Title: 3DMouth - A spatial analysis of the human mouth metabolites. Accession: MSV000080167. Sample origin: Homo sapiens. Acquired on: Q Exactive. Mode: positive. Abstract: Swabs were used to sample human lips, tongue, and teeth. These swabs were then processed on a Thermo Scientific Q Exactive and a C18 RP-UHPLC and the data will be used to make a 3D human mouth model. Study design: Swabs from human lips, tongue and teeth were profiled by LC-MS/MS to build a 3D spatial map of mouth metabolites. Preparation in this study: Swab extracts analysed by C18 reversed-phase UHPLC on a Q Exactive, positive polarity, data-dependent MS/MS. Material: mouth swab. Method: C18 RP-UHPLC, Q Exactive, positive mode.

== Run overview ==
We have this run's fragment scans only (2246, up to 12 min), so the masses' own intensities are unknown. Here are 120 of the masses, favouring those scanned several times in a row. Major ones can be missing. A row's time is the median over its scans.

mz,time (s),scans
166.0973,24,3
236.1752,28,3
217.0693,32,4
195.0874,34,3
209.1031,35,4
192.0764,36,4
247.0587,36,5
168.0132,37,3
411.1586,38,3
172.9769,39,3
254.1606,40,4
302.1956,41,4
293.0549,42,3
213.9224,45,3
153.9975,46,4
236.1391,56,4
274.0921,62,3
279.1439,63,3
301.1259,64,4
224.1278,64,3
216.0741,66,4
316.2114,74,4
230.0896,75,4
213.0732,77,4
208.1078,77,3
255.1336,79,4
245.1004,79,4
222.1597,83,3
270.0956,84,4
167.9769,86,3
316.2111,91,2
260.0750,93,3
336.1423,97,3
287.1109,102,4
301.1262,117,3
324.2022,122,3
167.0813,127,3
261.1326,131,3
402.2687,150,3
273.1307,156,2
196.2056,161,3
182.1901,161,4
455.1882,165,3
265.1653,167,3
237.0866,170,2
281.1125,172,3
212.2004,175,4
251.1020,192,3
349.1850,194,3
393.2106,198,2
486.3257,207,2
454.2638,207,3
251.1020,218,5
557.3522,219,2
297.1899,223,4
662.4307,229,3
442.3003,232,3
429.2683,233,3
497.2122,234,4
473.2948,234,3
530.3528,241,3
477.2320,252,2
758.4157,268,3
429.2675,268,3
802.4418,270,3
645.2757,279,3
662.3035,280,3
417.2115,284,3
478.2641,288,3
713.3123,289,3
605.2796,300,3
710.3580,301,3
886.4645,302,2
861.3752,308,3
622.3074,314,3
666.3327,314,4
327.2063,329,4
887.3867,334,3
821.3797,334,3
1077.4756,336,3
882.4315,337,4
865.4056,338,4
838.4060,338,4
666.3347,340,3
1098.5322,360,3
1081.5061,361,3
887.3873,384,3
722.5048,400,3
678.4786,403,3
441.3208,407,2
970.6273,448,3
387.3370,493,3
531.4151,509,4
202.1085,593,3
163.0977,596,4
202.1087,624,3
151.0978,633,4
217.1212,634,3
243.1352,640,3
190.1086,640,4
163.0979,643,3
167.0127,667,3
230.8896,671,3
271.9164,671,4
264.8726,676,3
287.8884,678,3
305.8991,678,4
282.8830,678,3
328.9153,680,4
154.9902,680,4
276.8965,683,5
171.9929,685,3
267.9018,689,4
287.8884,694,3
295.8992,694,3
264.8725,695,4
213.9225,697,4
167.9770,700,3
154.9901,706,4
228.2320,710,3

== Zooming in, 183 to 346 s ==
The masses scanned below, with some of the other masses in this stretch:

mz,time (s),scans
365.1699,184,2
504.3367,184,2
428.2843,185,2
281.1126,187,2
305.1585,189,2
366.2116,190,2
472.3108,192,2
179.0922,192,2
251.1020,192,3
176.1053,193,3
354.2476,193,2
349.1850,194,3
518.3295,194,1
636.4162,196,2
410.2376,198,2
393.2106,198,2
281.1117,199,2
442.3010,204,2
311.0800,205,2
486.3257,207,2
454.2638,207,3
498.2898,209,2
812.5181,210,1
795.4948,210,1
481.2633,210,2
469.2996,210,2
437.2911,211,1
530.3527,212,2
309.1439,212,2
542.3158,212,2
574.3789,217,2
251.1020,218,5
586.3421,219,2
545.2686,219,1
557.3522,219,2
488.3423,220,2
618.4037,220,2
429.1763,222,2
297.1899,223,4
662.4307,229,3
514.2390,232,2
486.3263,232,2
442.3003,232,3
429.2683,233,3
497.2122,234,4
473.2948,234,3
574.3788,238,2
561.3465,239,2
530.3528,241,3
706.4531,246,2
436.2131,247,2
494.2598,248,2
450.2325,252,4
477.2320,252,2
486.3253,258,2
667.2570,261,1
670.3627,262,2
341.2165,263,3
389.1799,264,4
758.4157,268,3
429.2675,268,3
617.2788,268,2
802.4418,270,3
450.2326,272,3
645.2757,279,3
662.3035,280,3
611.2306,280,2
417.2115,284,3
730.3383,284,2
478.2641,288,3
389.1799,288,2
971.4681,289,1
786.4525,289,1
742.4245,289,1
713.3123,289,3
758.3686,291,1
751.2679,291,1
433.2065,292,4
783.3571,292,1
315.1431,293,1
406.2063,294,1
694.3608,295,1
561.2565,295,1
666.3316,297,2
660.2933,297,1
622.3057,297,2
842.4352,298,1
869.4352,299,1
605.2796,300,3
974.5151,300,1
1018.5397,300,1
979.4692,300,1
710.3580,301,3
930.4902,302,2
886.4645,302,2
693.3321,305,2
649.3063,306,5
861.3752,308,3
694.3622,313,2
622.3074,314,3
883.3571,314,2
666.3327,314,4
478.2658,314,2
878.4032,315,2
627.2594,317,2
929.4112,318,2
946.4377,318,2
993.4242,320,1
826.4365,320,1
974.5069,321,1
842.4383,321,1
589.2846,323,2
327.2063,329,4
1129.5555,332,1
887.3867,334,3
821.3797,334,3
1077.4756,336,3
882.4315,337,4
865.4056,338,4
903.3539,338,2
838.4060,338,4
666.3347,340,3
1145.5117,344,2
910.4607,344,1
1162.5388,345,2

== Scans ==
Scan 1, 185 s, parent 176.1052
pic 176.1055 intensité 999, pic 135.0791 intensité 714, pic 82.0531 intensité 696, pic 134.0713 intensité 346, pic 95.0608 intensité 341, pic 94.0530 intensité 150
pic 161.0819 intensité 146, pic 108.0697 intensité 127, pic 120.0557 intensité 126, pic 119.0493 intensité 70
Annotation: Unknown.

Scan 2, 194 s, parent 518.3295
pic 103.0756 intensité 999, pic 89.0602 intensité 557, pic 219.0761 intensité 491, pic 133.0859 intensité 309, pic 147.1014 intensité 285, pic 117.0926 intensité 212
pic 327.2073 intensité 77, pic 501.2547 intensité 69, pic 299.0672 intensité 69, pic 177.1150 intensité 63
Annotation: Low-mass fragments fit 117.0926 C6H13O2+, 89.0602 C4H9O2+. Often a marker: 89.0602 (polyethylene glycol unit); isomers are possible.

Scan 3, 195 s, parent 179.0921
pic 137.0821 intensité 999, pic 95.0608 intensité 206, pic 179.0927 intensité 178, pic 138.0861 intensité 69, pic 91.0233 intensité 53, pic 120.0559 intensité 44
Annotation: Ion C8H11N4O+, likely [M+H]+ of C8H10N4O; structure open. Estimated probability 0.90.
Fragment ions:
95.0608 C5H7N2+ loss of C3H4N2O
120.0559 C6H6N3+ loss of C2H5NO
137.0821 C6H9N4+ loss of C2H2O
179.0927 C8H11N4O+ precursor

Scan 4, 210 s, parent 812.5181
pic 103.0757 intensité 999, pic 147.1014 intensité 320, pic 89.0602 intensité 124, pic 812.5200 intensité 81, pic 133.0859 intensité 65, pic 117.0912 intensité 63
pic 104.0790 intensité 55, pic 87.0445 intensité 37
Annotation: [M+NH4]+ of C36H74O18; best candidate, uncertain: COCCOCCOCCOCCOCCOCCOCCOCCOCCOCCOCCOCCOCCOCCOCCOCCOCCOC. Estimated probability 0.58.
Candidates for C36H74O18 [M+NH4]+, with the chance of each:
COCCOCCOCCOCCOCCOCCOCCOCCOCCOCCOCCOCCOCCOCCOCCOCCOCCOC 58%
COCCOCCOCCOCCOCCOCC(COCCOCCOCCOCCOCCOC)OCCOCCOCCOCCOCCOC 5%
not listed 37%
Fragment ions:
89.0602 C4H9O2+
103.0757 C5H11O2+
117.0912 C6H13O2+
147.1014 C7H15O3+
812.5200 C36H78NO18+ precursor

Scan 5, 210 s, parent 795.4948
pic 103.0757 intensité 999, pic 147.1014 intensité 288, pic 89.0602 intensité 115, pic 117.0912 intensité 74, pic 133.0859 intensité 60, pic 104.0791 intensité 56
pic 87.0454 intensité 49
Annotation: Elutes with scan 4, and together they fit one molecule, C36H74O18, as [M+NH4]+ there and [M+H]+ here. That would make the ion C36H75O18+.
Candidates for C36H74O18 [M+H]+, with the chance of each:
COCCOCCOCCOCCOCCOCCOCCOCCOCCOCCOCCOCCOCCOCCOCCOCCOCCOC 42%
COCCOCCOCCOCCOCCOCC(COCCOCCOCCOCCOCCOC)OCCOCCOCCOCCOCCOC 4%
not listed 54%
Fragment ions:
87.0454 C4H7O2+
89.0602 C4H9O2+
103.0757 C5H11O2+
117.0912 C6H13O2+
147.1014 C7H15O3+

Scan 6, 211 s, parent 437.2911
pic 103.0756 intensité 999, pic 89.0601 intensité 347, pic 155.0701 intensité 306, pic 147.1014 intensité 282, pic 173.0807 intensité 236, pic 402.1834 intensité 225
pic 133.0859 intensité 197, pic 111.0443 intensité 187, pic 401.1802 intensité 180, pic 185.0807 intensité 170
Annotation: Candidate ion formulas, none certain: C25H41O6+ 0.32. Low-mass fragments fit 89.0601 C4H9O2+. Often a marker: 89.0601 (polyethylene glycol unit); isomers are possible.

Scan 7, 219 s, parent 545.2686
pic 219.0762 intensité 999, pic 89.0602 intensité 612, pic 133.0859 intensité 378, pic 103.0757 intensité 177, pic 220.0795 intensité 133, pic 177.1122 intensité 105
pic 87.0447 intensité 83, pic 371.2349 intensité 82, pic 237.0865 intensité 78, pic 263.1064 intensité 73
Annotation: Low-mass fragments fit 89.0602 C4H9O2+, 87.0447 C4H7O2+. Often a marker: 89.0602 (polyethylene glycol unit); isomers are possible.

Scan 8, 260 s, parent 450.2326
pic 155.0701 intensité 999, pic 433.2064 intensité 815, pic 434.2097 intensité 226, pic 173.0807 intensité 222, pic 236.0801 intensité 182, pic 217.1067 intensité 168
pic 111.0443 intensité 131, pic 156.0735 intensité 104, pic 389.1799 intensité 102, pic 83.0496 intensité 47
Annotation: [M+NH4]+ of C20H32O10, probably 1,4,7,14,17,20-hexaoxacyclohexacosane-8,13,21,26-tetrone, O=C1CCCCC(=O)OCCOCCOC(=O)CCCCC(=O)OCCOCCO1. Estimated probability 0.74. Likely class: Carboxylic acids and derivatives.
Candidates for C20H32O10 [M+NH4]+, with the chance of each:
1,4,7,14,17,20-hexaoxacyclohexacosane-8,13,21,26-tetrone, O=C1CCCCC(=O)OCCOCCOC(=O)CCCCC(=O)OCCOCCO1 74%
not listed 26%
Fragment ions:
83.0496 C5H7O+
111.0443 C6H7O2+
173.0807 C8H13O4+
217.1067 C10H17O5+
389.1799 C18H29O9+ loss of C2H7NO
433.2064 C20H33O10+ loss of NH3

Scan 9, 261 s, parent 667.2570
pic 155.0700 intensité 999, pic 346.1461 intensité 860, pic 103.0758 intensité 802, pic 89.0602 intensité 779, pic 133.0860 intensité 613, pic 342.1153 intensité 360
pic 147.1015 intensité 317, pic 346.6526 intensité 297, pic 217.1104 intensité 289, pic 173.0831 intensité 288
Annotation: Low-mass fragments fit 89.0602 C4H9O2+. Often a marker: 89.0602 (polyethylene glycol unit); isomers are possible.

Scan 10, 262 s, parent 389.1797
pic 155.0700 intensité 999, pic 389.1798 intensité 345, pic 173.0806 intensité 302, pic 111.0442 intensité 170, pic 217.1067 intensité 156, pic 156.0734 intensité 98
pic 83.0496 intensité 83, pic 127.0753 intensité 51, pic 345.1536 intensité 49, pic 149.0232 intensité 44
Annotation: [M+H]+ of C18H28O9; a weak lead is 1,4,7,14,17-pentaoxacyclotricosane-8,13,18,23-tetrone, O=C1CCCCC(=O)OCCOC(=O)CCCCC(=O)OCCOCCO1 or something close to it. Estimated probability 0.52.
Candidates for C18H28O9 [M+H]+, with the chance of each:
1,4,7,14,17-pentaoxacyclotricosane-8,13,18,23-tetrone, O=C1CCCCC(=O)OCCOC(=O)CCCCC(=O)OCCOCCO1 38%
not listed 62%
Fragment ions:
83.0496 C5H7O+
111.0442 C6H7O2+
127.0753 C7H11O2+
149.0232 C8H5O3+
173.0806 C8H13O4+
217.1067 C10H17O5+
345.1536 C16H25O8+ loss of C2H4O
389.1798 C18H29O9+ precursor

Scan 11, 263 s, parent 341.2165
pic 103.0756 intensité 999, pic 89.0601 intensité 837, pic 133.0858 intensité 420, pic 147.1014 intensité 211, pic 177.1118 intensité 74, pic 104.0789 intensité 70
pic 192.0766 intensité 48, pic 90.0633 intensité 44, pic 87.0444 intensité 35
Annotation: [M+H]+ of C15H32O8; a weak lead is COCCOCCOCCOCCOCCOCCOCCO or something close to it. Estimated probability 0.52. Likely class: Organooxygen compounds.
Candidates for C15H32O8 [M+H]+, with the chance of each:
COCCOCCOCCOCCOCCOCCOCCO 50%
not listed 50%
Fragment ions:
89.0601 C4H9O2+
103.0756 C5H11O2+
147.1014 C7H15O3+
177.1118 C8H17O4+

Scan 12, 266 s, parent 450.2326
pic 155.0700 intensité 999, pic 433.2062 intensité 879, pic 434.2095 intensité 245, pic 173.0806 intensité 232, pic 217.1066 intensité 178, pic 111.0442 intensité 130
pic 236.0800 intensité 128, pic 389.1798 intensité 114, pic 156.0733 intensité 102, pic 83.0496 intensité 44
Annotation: [M+NH4]+ of C20H32O10, probably 1,4,7,14,17,20-hexaoxacyclohexacosane-8,13,21,26-tetrone, O=C1CCCCC(=O)OCCOCCOC(=O)CCCCC(=O)OCCOCCO1. Estimated probability 0.74. Likely class: Carboxylic acids and derivatives.
Candidates for C20H32O10 [M+NH4]+, with the chance of each:
1,4,7,14,17,20-hexaoxacyclohexacosane-8,13,21,26-tetrone, O=C1CCCCC(=O)OCCOCCOC(=O)CCCCC(=O)OCCOCCO1 74%
not listed 26%
Fragment ions:
83.0496 C5H7O+
111.0442 C6H7O2+
173.0806 C8H13O4+
217.1066 C10H17O5+
389.1798 C18H29O9+ loss of C2H7NO
433.2062 C20H33O10+ loss of NH3

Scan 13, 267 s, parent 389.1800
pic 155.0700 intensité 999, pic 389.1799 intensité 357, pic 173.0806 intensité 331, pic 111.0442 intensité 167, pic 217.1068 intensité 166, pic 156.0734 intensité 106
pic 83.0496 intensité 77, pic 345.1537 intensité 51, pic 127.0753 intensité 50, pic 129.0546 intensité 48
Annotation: Best ion formula, uncertain: C18H29O9+. Possibly formed in the source. Estimated probability 0.85.
Fragment ions:
83.0496 C5H7O+
111.0442 C6H7O2+
127.0753 C7H11O2+
129.0546 C6H9O3+
173.0806 C8H13O4+
217.1068 C10H17O5+
345.1537 C16H25O8+ loss of C2H4O
389.1799 C18H29O9+ precursor

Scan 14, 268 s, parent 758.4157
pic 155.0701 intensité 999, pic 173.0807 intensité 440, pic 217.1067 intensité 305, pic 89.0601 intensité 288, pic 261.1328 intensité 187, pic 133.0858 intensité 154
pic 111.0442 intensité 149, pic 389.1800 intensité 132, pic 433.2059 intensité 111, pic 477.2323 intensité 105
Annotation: Best ion formula, uncertain: C34H64NO17+. Estimated probability 0.60.
Fragment ions:
89.0601 C4H9O2+
111.0442 C6H7O2+
173.0807 C8H13O4+
217.1067 C10H17O5+
261.1328 C12H21O6+
389.1800 C18H29O9+
433.2059 C20H33O10+
477.2323 C22H37O11+

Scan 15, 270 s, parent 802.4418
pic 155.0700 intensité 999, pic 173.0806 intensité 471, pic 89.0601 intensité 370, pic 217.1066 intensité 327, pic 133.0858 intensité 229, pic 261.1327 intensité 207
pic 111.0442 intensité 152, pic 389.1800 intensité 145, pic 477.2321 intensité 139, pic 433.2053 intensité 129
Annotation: Best ion formula, uncertain: C36H68NO18+. Estimated probability 0.81.
Fragment ions:
89.0601 C4H9O2+
111.0442 C6H7O2+
173.0806 C8H13O4+
217.1066 C10H17O5+
261.1327 C12H21O6+
389.1800 C18H29O9+
477.2321 C22H37O11+

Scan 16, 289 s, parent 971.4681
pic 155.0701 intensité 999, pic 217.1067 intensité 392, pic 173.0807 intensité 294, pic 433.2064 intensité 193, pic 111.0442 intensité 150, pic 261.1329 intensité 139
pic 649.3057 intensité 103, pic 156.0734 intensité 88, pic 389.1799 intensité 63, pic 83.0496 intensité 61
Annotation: Best ion formula, uncertain: C44H75O23+. This ion alone may not settle the call. Estimated probability 0.86.
Fragment ions:
83.0496 C5H7O+
111.0442 C6H7O2+
173.0807 C8H13O4+
217.1067 C10H17O5+
261.1329 C12H21O6+
389.1799 C18H29O9+
433.2064 C20H33O10+
649.3057 C30H49O15+

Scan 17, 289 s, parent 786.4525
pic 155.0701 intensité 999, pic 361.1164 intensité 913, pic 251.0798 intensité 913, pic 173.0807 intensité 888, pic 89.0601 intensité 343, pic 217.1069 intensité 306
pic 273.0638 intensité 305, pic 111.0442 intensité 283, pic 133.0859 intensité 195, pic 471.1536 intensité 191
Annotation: Low-mass fragments fit 89.0601 C4H9O2+. Often a marker: 89.0601 (polyethylene glycol unit); isomers are possible.

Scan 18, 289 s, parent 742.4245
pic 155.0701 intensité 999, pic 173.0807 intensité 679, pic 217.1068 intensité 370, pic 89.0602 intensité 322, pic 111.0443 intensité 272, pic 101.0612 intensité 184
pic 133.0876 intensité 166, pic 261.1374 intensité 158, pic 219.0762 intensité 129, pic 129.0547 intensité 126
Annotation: Candidate ion formulas, none certain: C40H60N3O10+ 0.09. Low-mass fragments fit 101.0612 C5H9O2+, 89.0602 C4H9O2+. Often a marker: 89.0602 (polyethylene glycol unit); isomers are possible.

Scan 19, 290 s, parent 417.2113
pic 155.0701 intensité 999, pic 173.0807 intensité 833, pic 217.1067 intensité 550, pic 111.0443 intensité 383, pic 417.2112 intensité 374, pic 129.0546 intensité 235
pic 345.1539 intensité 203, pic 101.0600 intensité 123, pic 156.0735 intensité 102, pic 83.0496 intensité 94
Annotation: Ion C20H33O9+, likely [M+H]+ of C20H32O9; structure open. Estimated probability 0.73.
Candidates for C20H32O9 [M+H]+, with the chance of each:
O=C1CCCCC(=O)OCCOCCOC(=O)CCCCC(=O)OCCCCO1 (in silico) 12%
CC1CCOC(=O)CCCCC(=O)OCCOCCOC(=O)CCCCC(=O)O1 (in silico) 3%
not listed 85%
Fragment ions:
83.0496 C5H7O+
101.0600 C5H9O2+
111.0443 C6H7O2+
129.0546 C6H9O3+
173.0807 C8H13O4+
217.1067 C10H17O5+
345.1539 C16H25O8+ loss of C4H8O
417.2112 C20H33O9+ precursor

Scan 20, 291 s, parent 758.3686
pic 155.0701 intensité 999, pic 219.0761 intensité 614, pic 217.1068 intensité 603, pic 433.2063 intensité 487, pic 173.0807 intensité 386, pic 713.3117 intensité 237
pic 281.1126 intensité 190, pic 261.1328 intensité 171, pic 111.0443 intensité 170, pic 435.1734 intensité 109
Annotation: Precursor loses C2H7N to 713.3117.

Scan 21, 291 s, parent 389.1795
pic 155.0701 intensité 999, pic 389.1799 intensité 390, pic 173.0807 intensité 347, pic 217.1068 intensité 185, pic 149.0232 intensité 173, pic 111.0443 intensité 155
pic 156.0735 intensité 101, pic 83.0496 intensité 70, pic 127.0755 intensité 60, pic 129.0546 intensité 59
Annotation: [M+H]+ of C18H28O9; best candidate, uncertain: 1,4,7,14,17-pentaoxacyclotricosane-8,13,18,23-tetrone, O=C1CCCCC(=O)OCCOC(=O)CCCCC(=O)OCCOCCO1. Estimated probability 0.65.
Candidates for C18H28O9 [M+H]+, with the chance of each:
1,4,7,14,17-pentaoxacyclotricosane-8,13,18,23-tetrone, O=C1CCCCC(=O)OCCOC(=O)CCCCC(=O)OCCOCCO1 65%
not listed 35%
Fragment ions:
83.0496 C5H7O+
111.0443 C6H7O2+
127.0755 C7H11O2+
129.0546 C6H9O3+
149.0232 C8H5O3+
173.0807 C8H13O4+
217.1068 C10H17O5+
389.1799 C18H29O9+ precursor

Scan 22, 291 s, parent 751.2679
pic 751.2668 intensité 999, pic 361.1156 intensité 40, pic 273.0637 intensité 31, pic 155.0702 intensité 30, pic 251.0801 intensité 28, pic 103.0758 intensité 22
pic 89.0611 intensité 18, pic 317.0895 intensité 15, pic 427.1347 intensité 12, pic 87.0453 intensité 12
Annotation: Low-mass fragments fit 89.0611 C4H9O2+, 87.0453 C4H7O2+. Often a marker: 89.0611 (polyethylene glycol unit); isomers are possible.

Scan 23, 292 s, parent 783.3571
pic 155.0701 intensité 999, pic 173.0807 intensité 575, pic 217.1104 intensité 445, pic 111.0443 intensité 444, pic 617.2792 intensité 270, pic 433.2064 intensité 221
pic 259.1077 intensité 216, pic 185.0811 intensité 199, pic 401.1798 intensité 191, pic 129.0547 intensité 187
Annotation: Unknown.

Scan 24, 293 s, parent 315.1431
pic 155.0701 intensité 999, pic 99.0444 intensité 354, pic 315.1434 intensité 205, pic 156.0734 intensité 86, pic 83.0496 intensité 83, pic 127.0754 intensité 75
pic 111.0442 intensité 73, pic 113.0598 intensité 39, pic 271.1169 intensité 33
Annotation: Candidate ion formulas, none certain: C15H23O7+ 0.62. The first would be C15H22O7 as [M+H]+. Under C15H23O7+: assigned product ions: 127.0754 C7H11O2+, 111.0442 C6H7O2+, 99.0444 C5H7O2+, 83.0496 C5H7O+.

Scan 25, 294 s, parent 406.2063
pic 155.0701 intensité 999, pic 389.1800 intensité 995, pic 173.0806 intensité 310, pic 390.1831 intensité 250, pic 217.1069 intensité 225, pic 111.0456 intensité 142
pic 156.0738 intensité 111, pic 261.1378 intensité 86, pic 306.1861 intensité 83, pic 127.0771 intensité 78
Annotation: [M+NH4]+ of C18H28O9; a weak lead is 1,4,7,14,17-pentaoxacyclotricosane-8,13,18,23-tetrone, O=C1CCCCC(=O)OCCOC(=O)CCCCC(=O)OCCOCCO1 or something close to it. Estimated probability 0.51.
Candidates for C18H28O9 [M+NH4]+, with the chance of each:
1,4,7,14,17-pentaoxacyclotricosane-8,13,18,23-tetrone, O=C1CCCCC(=O)OCCOC(=O)CCCCC(=O)OCCOCCO1 36%
not listed 64%
Fragment ions:
111.0456 C6H7O2+
127.0771 C7H11O2+
173.0806 C8H13O4+
217.1069 C10H17O5+
389.1800 C18H29O9+ loss of NH3

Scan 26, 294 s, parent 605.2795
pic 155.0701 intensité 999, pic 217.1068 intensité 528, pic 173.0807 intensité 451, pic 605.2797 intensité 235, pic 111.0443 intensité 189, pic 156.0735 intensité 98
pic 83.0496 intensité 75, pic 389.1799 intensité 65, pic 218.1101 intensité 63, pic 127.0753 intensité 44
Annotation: Ion C28H45O14+, likely [M+H]+ of C28H44O14; structure open. Estimated probability 0.71.
Fragment ions:
83.0496 C5H7O+
111.0443 C6H7O2+
127.0753 C7H11O2+
173.0807 C8H13O4+
217.1068 C10H17O5+
389.1799 C18H29O9+
605.2797 C28H45O14+ precursor

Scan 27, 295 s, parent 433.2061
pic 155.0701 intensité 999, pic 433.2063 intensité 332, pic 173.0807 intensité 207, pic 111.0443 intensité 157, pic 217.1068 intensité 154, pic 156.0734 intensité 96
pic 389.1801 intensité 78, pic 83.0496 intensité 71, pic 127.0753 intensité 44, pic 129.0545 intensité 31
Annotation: [M+H]+ of C20H32O10; best candidate, uncertain: 1,4,7,14,17,20-hexaoxacyclohexacosane-8,13,21,26-tetrone, O=C1CCCCC(=O)OCCOCCOC(=O)CCCCC(=O)OCCOCCO1. Estimated probability 0.67.
Candidates for C20H32O10 [M+H]+, with the chance of each:
1,4,7,14,17,20-hexaoxacyclohexacosane-8,13,21,26-tetrone, O=C1CCCCC(=O)OCCOCCOC(=O)CCCCC(=O)OCCOCCO1 67%
not listed 33%
Fragment ions:
83.0496 C5H7O+
111.0443 C6H7O2+
127.0753 C7H11O2+
173.0807 C8H13O4+
217.1068 C10H17O5+
389.1801 C18H29O9+ loss of C2H4O
433.2063 C20H33O10+ precursor

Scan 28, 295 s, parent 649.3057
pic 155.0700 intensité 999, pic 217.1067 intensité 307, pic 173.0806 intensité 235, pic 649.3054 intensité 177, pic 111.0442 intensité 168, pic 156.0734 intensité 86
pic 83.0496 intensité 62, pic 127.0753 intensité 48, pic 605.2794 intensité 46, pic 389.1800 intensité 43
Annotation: Best ion formula, uncertain: C30H49O15+. Estimated probability 0.66.
Candidates for C30H48O15 [M+H]+, with the chance of each:
O=C1CCCCC(=O)OCCOCCOC(=O)CCCCC(=O)OCCOCCOC(=O)CCCCC(=O)OCCOCCO1 (in silico) 22%
not listed 78%
Fragment ions:
83.0496 C5H7O+
111.0442 C6H7O2+
127.0753 C7H11O2+
173.0806 C8H13O4+
217.1067 C10H17O5+
389.1800 C18H29O9+
605.2794 C28H45O14+ loss of C2H4O
649.3054 C30H49O15+ precursor

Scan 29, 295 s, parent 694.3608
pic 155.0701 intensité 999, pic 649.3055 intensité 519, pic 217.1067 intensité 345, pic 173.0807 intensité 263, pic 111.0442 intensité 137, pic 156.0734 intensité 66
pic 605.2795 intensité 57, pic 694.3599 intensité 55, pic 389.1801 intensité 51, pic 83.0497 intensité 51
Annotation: Candidate ion formulas, none certain: C39H52NO10+ 0.19; C32H56NO15+ 0.15. Precursor loses C2H7N to 649.3055.

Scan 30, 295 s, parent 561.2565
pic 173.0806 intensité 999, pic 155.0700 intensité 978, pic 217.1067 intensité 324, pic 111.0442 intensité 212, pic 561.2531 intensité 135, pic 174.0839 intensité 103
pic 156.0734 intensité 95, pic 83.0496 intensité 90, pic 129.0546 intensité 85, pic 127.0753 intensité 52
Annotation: Best ion formula, uncertain: C26H41O13+. This ion alone may not settle the call. Estimated probability 0.50.
Fragment ions:
83.0496 C5H7O+
111.0442 C6H7O2+
127.0753 C7H11O2+
129.0546 C6H9O3+
173.0806 C8H13O4+
217.1067 C10H17O5+
561.2531 C26H41O13+ precursor

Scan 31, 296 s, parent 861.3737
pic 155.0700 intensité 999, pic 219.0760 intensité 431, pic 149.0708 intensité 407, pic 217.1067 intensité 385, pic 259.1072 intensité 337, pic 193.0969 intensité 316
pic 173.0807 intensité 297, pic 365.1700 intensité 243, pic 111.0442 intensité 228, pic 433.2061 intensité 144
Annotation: Unknown.

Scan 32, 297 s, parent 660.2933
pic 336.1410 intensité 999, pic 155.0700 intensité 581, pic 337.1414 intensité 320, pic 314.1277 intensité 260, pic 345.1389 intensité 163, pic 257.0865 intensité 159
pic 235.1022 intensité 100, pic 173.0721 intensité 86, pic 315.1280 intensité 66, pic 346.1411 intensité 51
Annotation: Unknown.

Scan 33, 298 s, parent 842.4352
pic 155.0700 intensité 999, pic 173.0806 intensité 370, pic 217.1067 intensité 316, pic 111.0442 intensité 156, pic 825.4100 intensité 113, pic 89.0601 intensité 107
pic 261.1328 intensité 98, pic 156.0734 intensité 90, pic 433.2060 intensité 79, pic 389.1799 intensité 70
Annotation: Precursor loses NH3 to 825.4100. Low-mass fragments fit 89.0601 C4H9O2+.

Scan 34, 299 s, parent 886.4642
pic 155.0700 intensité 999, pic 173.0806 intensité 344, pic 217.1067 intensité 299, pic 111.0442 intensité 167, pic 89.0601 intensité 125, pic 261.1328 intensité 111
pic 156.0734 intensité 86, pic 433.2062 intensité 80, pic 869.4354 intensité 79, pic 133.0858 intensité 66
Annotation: Best ion formula, uncertain: C40H72NO20+. Estimated probability 0.84.
Fragment ions:
89.0601 C4H9O2+
111.0442 C6H7O2+
173.0806 C8H13O4+
217.1067 C10H17O5+
261.1328 C12H21O6+
869.4354 C40H69O20+ loss of NH3

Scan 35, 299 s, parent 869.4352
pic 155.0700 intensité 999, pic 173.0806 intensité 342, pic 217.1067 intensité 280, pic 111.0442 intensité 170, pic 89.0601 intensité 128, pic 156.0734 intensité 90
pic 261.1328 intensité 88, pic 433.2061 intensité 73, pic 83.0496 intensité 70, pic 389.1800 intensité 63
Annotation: Best ion formula, uncertain: C40H69O20+. This ion alone may not settle the call. Estimated probability 0.79.
Fragment ions:
83.0496 C5H7O+
89.0601 C4H9O2+
111.0442 C6H7O2+
173.0806 C8H13O4+
217.1067 C10H17O5+
261.1328 C12H21O6+
389.1800 C18H29O9+

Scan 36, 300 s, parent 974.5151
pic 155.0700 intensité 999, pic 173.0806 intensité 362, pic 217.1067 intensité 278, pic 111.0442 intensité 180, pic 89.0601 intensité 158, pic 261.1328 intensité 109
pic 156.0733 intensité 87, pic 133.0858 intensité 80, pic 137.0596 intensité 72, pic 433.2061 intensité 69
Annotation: Best ion formula, uncertain: C44H80NO22+. Estimated probability 0.85.
Fragment ions:
89.0601 C4H9O2+
111.0442 C6H7O2+
137.0596 C8H9O2+
173.0806 C8H13O4+
217.1067 C10H17O5+
261.1328 C12H21O6+

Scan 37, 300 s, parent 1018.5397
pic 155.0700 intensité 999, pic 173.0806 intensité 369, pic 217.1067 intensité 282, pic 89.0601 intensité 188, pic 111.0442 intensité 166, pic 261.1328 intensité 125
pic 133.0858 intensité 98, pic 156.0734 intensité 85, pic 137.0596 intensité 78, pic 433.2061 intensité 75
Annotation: Best ion formula, uncertain: C46H84NO23+. Estimated probability 0.58.
Fragment ions:
89.0601 C4H9O2+
111.0442 C6H7O2+
137.0596 C8H9O2+
173.0806 C8H13O4+
217.1067 C10H17O5+
261.1328 C12H21O6+

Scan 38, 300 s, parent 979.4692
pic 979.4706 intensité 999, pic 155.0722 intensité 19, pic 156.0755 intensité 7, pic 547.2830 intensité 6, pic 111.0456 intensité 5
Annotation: Best ion formula, uncertain: C44H76NaO22+. This ion alone may not settle the call. Estimated probability 0.83.
Fragment ions:
111.0456 C6H7O2+
979.4706 C44H76NaO22+ precursor

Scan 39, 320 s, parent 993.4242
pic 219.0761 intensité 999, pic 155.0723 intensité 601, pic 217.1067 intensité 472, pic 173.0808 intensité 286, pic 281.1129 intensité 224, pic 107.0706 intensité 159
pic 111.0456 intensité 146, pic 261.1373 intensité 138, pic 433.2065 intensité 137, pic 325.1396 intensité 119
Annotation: Low-mass fragments fit 111.0456 C6H7O2+, 107.0706 C4H11O3+.

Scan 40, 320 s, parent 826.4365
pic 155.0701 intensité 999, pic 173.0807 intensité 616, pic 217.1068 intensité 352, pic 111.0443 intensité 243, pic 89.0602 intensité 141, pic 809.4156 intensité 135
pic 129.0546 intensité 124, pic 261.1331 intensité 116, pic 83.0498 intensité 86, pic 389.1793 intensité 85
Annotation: Precursor loses NH3 to 809.4156. Low-mass fragments fit 89.0602 C4H9O2+.

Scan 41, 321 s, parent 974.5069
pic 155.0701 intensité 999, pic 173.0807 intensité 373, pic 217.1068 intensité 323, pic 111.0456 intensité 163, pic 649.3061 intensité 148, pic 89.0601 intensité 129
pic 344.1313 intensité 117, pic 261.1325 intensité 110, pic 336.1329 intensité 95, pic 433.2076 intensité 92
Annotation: Best ion formula, uncertain: C44H80NO22+. A better scan would help confirm this. Estimated probability 0.66.
Fragment ions:
89.0601 C4H9O2+
111.0456 C6H7O2+
173.0807 C8H13O4+
217.1068 C10H17O5+
261.1325 C12H21O6+
336.1329 C13H22NO9+
433.2076 C20H33O10+
649.3061 C30H49O15+

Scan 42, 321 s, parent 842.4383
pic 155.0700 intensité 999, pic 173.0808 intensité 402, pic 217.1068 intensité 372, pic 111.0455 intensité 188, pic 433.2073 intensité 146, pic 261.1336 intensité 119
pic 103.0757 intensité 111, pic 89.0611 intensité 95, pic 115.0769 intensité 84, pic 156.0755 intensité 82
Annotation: Low-mass fragments fit 115.0769 C6H11O2+, 111.0455 C6H7O2+, 89.0611 C4H9O2+.

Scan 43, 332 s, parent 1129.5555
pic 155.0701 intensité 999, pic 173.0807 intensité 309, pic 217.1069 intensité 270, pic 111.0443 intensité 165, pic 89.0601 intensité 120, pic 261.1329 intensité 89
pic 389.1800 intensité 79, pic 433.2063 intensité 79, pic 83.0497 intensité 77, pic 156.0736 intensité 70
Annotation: Ion C52H89O26+, likely [2M+H]+ of C26H44O13; structure open. Estimated probability 0.78. Likely class: Carboxylic acids and derivatives. This ion alone may not settle the call.
Fragment ions:
83.0497 C5H7O+
89.0601 C4H9O2+
111.0443 C6H7O2+
173.0807 C8H13O4+
217.1069 C10H17O5+
261.1329 C12H21O6+
389.1800 C18H29O9+
433.2063 C20H33O10+

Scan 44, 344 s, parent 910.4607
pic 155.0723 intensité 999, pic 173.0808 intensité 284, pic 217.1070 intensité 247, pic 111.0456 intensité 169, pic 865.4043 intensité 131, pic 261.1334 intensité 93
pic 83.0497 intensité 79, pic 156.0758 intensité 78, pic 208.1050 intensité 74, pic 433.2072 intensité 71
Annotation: Precursor loses C2H7N to 865.4043. Low-mass fragments fit 111.0456 C6H7O2+.

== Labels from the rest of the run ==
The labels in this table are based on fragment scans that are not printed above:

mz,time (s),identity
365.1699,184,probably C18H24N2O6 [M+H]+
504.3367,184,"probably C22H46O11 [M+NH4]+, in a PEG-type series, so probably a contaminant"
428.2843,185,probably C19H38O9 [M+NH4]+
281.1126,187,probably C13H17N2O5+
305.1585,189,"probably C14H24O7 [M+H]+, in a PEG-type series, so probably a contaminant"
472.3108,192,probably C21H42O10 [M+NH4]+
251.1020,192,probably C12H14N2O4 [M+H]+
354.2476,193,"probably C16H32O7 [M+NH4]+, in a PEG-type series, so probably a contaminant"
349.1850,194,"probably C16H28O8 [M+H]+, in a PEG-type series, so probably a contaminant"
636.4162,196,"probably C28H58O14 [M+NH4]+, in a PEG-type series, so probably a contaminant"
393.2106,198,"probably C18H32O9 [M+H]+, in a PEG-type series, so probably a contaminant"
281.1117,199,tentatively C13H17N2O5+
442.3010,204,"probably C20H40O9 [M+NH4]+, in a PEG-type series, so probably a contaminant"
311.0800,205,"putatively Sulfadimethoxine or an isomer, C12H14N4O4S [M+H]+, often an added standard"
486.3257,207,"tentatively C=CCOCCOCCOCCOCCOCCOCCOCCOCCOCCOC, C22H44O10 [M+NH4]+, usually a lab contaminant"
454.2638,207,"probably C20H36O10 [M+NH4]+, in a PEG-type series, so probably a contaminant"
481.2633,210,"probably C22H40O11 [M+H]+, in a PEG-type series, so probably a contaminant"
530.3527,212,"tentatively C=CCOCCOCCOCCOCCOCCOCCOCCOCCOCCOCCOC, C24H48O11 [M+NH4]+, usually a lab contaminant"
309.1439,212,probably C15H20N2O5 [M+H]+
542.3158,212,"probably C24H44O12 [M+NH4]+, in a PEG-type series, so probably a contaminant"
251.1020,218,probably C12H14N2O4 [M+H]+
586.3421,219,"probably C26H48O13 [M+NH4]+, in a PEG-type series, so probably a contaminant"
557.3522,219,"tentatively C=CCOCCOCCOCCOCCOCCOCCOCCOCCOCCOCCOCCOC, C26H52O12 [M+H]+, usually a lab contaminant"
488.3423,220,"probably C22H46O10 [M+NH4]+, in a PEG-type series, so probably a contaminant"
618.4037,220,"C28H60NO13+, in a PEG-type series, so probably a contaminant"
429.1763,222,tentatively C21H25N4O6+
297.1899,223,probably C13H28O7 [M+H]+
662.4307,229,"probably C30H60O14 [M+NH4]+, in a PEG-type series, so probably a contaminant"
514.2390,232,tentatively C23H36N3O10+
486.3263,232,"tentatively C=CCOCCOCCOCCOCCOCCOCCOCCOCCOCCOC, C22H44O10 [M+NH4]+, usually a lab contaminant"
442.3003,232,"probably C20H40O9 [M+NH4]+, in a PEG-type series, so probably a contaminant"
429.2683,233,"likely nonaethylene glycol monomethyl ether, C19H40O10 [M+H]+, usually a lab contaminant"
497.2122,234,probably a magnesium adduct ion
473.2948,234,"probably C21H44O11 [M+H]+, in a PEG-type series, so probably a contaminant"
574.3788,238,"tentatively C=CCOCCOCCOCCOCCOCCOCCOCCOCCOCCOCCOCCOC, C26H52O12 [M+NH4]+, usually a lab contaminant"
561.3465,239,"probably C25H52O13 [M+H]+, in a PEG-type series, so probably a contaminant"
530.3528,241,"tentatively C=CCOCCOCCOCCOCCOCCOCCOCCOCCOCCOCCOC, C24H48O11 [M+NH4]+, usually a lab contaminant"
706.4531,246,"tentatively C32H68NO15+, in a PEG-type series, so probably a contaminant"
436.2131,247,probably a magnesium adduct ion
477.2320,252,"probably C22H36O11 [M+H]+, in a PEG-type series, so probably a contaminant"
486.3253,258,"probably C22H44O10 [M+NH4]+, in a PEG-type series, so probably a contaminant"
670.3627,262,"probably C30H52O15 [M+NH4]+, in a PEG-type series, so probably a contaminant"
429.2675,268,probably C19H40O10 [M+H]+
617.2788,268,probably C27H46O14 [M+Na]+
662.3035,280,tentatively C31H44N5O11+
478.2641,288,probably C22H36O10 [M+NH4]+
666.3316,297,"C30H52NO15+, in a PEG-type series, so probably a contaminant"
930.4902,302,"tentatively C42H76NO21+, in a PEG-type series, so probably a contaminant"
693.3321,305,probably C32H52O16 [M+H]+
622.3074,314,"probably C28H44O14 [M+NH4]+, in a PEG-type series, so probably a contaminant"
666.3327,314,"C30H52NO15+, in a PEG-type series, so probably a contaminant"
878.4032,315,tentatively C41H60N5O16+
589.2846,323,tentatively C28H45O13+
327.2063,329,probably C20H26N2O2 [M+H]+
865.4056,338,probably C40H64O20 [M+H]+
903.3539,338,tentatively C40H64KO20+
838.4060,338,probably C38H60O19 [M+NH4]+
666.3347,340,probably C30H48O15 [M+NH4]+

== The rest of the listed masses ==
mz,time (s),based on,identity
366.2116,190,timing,"probably [M+NH4]+ of the molecule that gives 349.1850 (C16H28O8), in a PEG-type series, so probably a contaminant"
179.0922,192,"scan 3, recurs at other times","probably C8H10N4O [M+H]+ (perhaps background, or a peak's tail)"
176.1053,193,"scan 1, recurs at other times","unassigned (perhaps background, or a peak's tail)"
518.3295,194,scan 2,unassigned
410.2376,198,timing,"probably [M+NH4]+ of the molecule that gives 393.2106 (C18H32O9), in a PEG-type series, so probably a contaminant"
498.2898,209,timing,"probably [M+NH4]+ of the molecule that gives 481.2633 (C22H40O11), in a PEG-type series, so probably a contaminant"
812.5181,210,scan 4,"tentatively COCCOCCOCCOCCOCCOCCOCCOCCOCCOCCOCCOCCOCCOCCOCCOCCOCCOC, C36H74O18 [M+NH4]+, usually a lab contaminant"
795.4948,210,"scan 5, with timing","probably [M+H]+ of the molecule that gives 812.5181 (C36H74O18), usually a lab contaminant"
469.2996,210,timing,"probably [M+H]+ of the molecule that gives 486.3257 (tentatively C=CCOCCOCCOCCOCCOCCOCCOCCOCCOCCOC), usually a lab contaminant"
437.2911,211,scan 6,unassigned
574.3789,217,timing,"probably [M+NH4]+ of the molecule that gives 557.3522 (tentatively C=CCOCCOCCOCCOCCOCCOCCOCCOCCOCCOCCOCCOC), usually a lab contaminant"
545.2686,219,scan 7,unassigned
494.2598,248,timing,"probably [M+NH4]+ of the molecule that gives 477.2320 (C22H36O11), in a PEG-type series, so probably a contaminant"
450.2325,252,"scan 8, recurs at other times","likely 1,4,7,14,17,20-hexaoxacyclohexacosane-8,13,21,26-tetrone, C20H32O10 [M+NH4]+, usually a lab contaminant (perhaps background, or a peak's tail)"
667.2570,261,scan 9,unassigned
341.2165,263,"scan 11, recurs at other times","tentatively COCCOCCOCCOCCOCCOCCOCCO or an isomer, C15H32O8 [M+H]+, usually a lab contaminant (perhaps background, or a peak's tail)"
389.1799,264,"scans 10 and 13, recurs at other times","tentatively 1,4,7,14,17-pentaoxacyclotricosane-8,13,18,23-tetrone or an isomer, C18H28O9 [M+H]+, usually a lab contaminant (perhaps background, or a peak's tail)"
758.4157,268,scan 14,"tentatively C34H64NO17+, in a PEG-type series, so probably a contaminant"
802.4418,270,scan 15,"tentatively C36H68NO18+, in a PEG-type series, so probably a contaminant"
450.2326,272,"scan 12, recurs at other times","likely 1,4,7,14,17,20-hexaoxacyclohexacosane-8,13,21,26-tetrone, C20H32O10 [M+NH4]+, usually a lab contaminant (perhaps background, or a peak's tail)"
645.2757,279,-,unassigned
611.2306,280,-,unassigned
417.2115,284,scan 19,probably C20H32O9 [M+H]+
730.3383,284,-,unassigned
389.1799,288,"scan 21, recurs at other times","tentatively 1,4,7,14,17-pentaoxacyclotricosane-8,13,18,23-tetrone, C18H28O9 [M+H]+, usually a lab contaminant (perhaps background, or a peak's tail)"
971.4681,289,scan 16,tentatively C44H75O23+
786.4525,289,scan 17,unassigned
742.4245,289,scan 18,unassigned
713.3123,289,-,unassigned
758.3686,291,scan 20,unassigned
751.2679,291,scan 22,unassigned
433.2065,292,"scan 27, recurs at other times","tentatively 1,4,7,14,17,20-hexaoxacyclohexacosane-8,13,21,26-tetrone, C20H32O10 [M+H]+, usually a lab contaminant (perhaps background, or a peak's tail)"
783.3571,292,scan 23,unassigned
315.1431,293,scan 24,unassigned
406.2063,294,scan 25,"tentatively 1,4,7,14,17-pentaoxacyclotricosane-8,13,18,23-tetrone or an isomer, C18H28O9 [M+NH4]+, usually a lab contaminant"
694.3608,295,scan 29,unassigned
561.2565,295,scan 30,tentatively C26H41O13+
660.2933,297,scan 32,unassigned
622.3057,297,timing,probably [M+NH4]+ of the molecule that gives 605.2796 (C28H44O14)
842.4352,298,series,"probably a PEG-type polymer or detergent, in a series 44.026 Da apart in neutral mass"
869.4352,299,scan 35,"tentatively C40H69O20+, in a PEG-type series, so probably a contaminant"
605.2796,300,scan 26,probably C28H44O14 [M+H]+
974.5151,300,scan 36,"tentatively C44H80NO22+, in a PEG-type series, so probably a contaminant"
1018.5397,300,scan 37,"tentatively C46H84NO23+, in a PEG-type series, so probably a contaminant"
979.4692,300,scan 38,tentatively C44H76NaO22+
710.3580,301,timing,probably [M+NH4]+ of the molecule that gives 693.3321 (C32H52O16)
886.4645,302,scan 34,"tentatively C40H72NO20+, in a PEG-type series, so probably a contaminant"
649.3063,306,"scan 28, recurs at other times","tentatively C30H49O15+ (perhaps background, or a peak's tail)"
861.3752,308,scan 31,unassigned
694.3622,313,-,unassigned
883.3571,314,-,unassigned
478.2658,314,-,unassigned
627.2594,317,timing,"probably [M+Na]+ of the molecule that gives 622.3074 (C28H44O14), in a PEG-type series, so probably a contaminant"
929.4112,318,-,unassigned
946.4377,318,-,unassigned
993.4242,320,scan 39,unassigned
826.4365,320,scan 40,unassigned
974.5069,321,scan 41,"tentatively C44H80NO22+, in a PEG-type series, so probably a contaminant"
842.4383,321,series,"probably a PEG-type polymer or detergent, in a series 44.026 Da apart in neutral mass"
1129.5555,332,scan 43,probably C26H44O13 [2M+H]+
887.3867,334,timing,probably [M+Na]+ of the molecule that gives 865.4056 (C40H64O20)
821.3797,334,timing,probably [M+H]+ of the molecule that gives 838.4060 (C38H60O19)
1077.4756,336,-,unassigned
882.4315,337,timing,probably [M+NH4]+ of the molecule that gives 865.4056 (C40H64O20)
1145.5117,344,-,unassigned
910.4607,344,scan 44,unassigned
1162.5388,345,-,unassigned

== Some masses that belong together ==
- At 194 s, 2 masses probably come from one molecule, C16H28O8, in a PEG-type series, so probably a contaminant: 349.1850 [M+H]+ and 366.2116 [M+NH4]+.
- At 198 s, 2 masses probably come from one molecule, C18H32O9, in a PEG-type series, so probably a contaminant: 393.2106 [M+H]+ and 410.2376 [M+NH4]+.
- At 207 s, 2 masses probably come from one molecule, tentatively C=CCOCCOCCOCCOCCOCCOCCOCCOCCOCCOC (C22H44O10), usually a lab contaminant: 486.3257 [M+NH4]+ and 469.2996 [M+H]+.
- At 210 s, 2 masses probably come from one molecule, tentatively COCCOCCOCCOCCOCCOCCOCCOCCOCCOCCOCCOCCOCCOCCOCCOCCOCCOC (C36H74O18), usually a lab contaminant: 812.5181 [M+NH4]+ and 795.4948 [M+H]+.
- At 210 s, 2 masses probably come from one molecule, C22H40O11, in a PEG-type series, so probably a contaminant: 481.2633 [M+H]+ and 498.2898 [M+NH4]+.
- At 219 s, 2 masses probably come from one molecule, tentatively C=CCOCCOCCOCCOCCOCCOCCOCCOCCOCCOCCOCCOC (C26H52O12), usually a lab contaminant: 557.3522 [M+H]+ and 574.3789 [M+NH4]+.
- At 252 s, 2 masses probably come from one molecule, C22H36O11, in a PEG-type series, so probably a contaminant: 477.2320 [M+H]+ and 494.2598 [M+NH4]+.
- At 300 s, 2 masses probably come from one molecule, C28H44O14: 605.2796 [M+H]+ and 622.3057 [M+NH4]+.
- At 305 s, 2 masses probably come from one molecule, C32H52O16: 693.3321 [M+H]+ and 710.3580 [M+NH4]+.
- At 314 s, 2 masses probably come from one molecule, C28H44O14, in a PEG-type series, so probably a contaminant: 622.3074 [M+NH4]+ and 627.2594 [M+Na]+.
- At 338 s, 3 masses probably come from one molecule, C40H64O20: 865.4056 [M+H]+, 887.3867 [M+Na]+ and 882.4315 [M+NH4]+.
- At 338 s, 2 masses probably come from one molecule, C38H60O19: 838.4060 [M+NH4]+ and 821.3797 [M+H]+.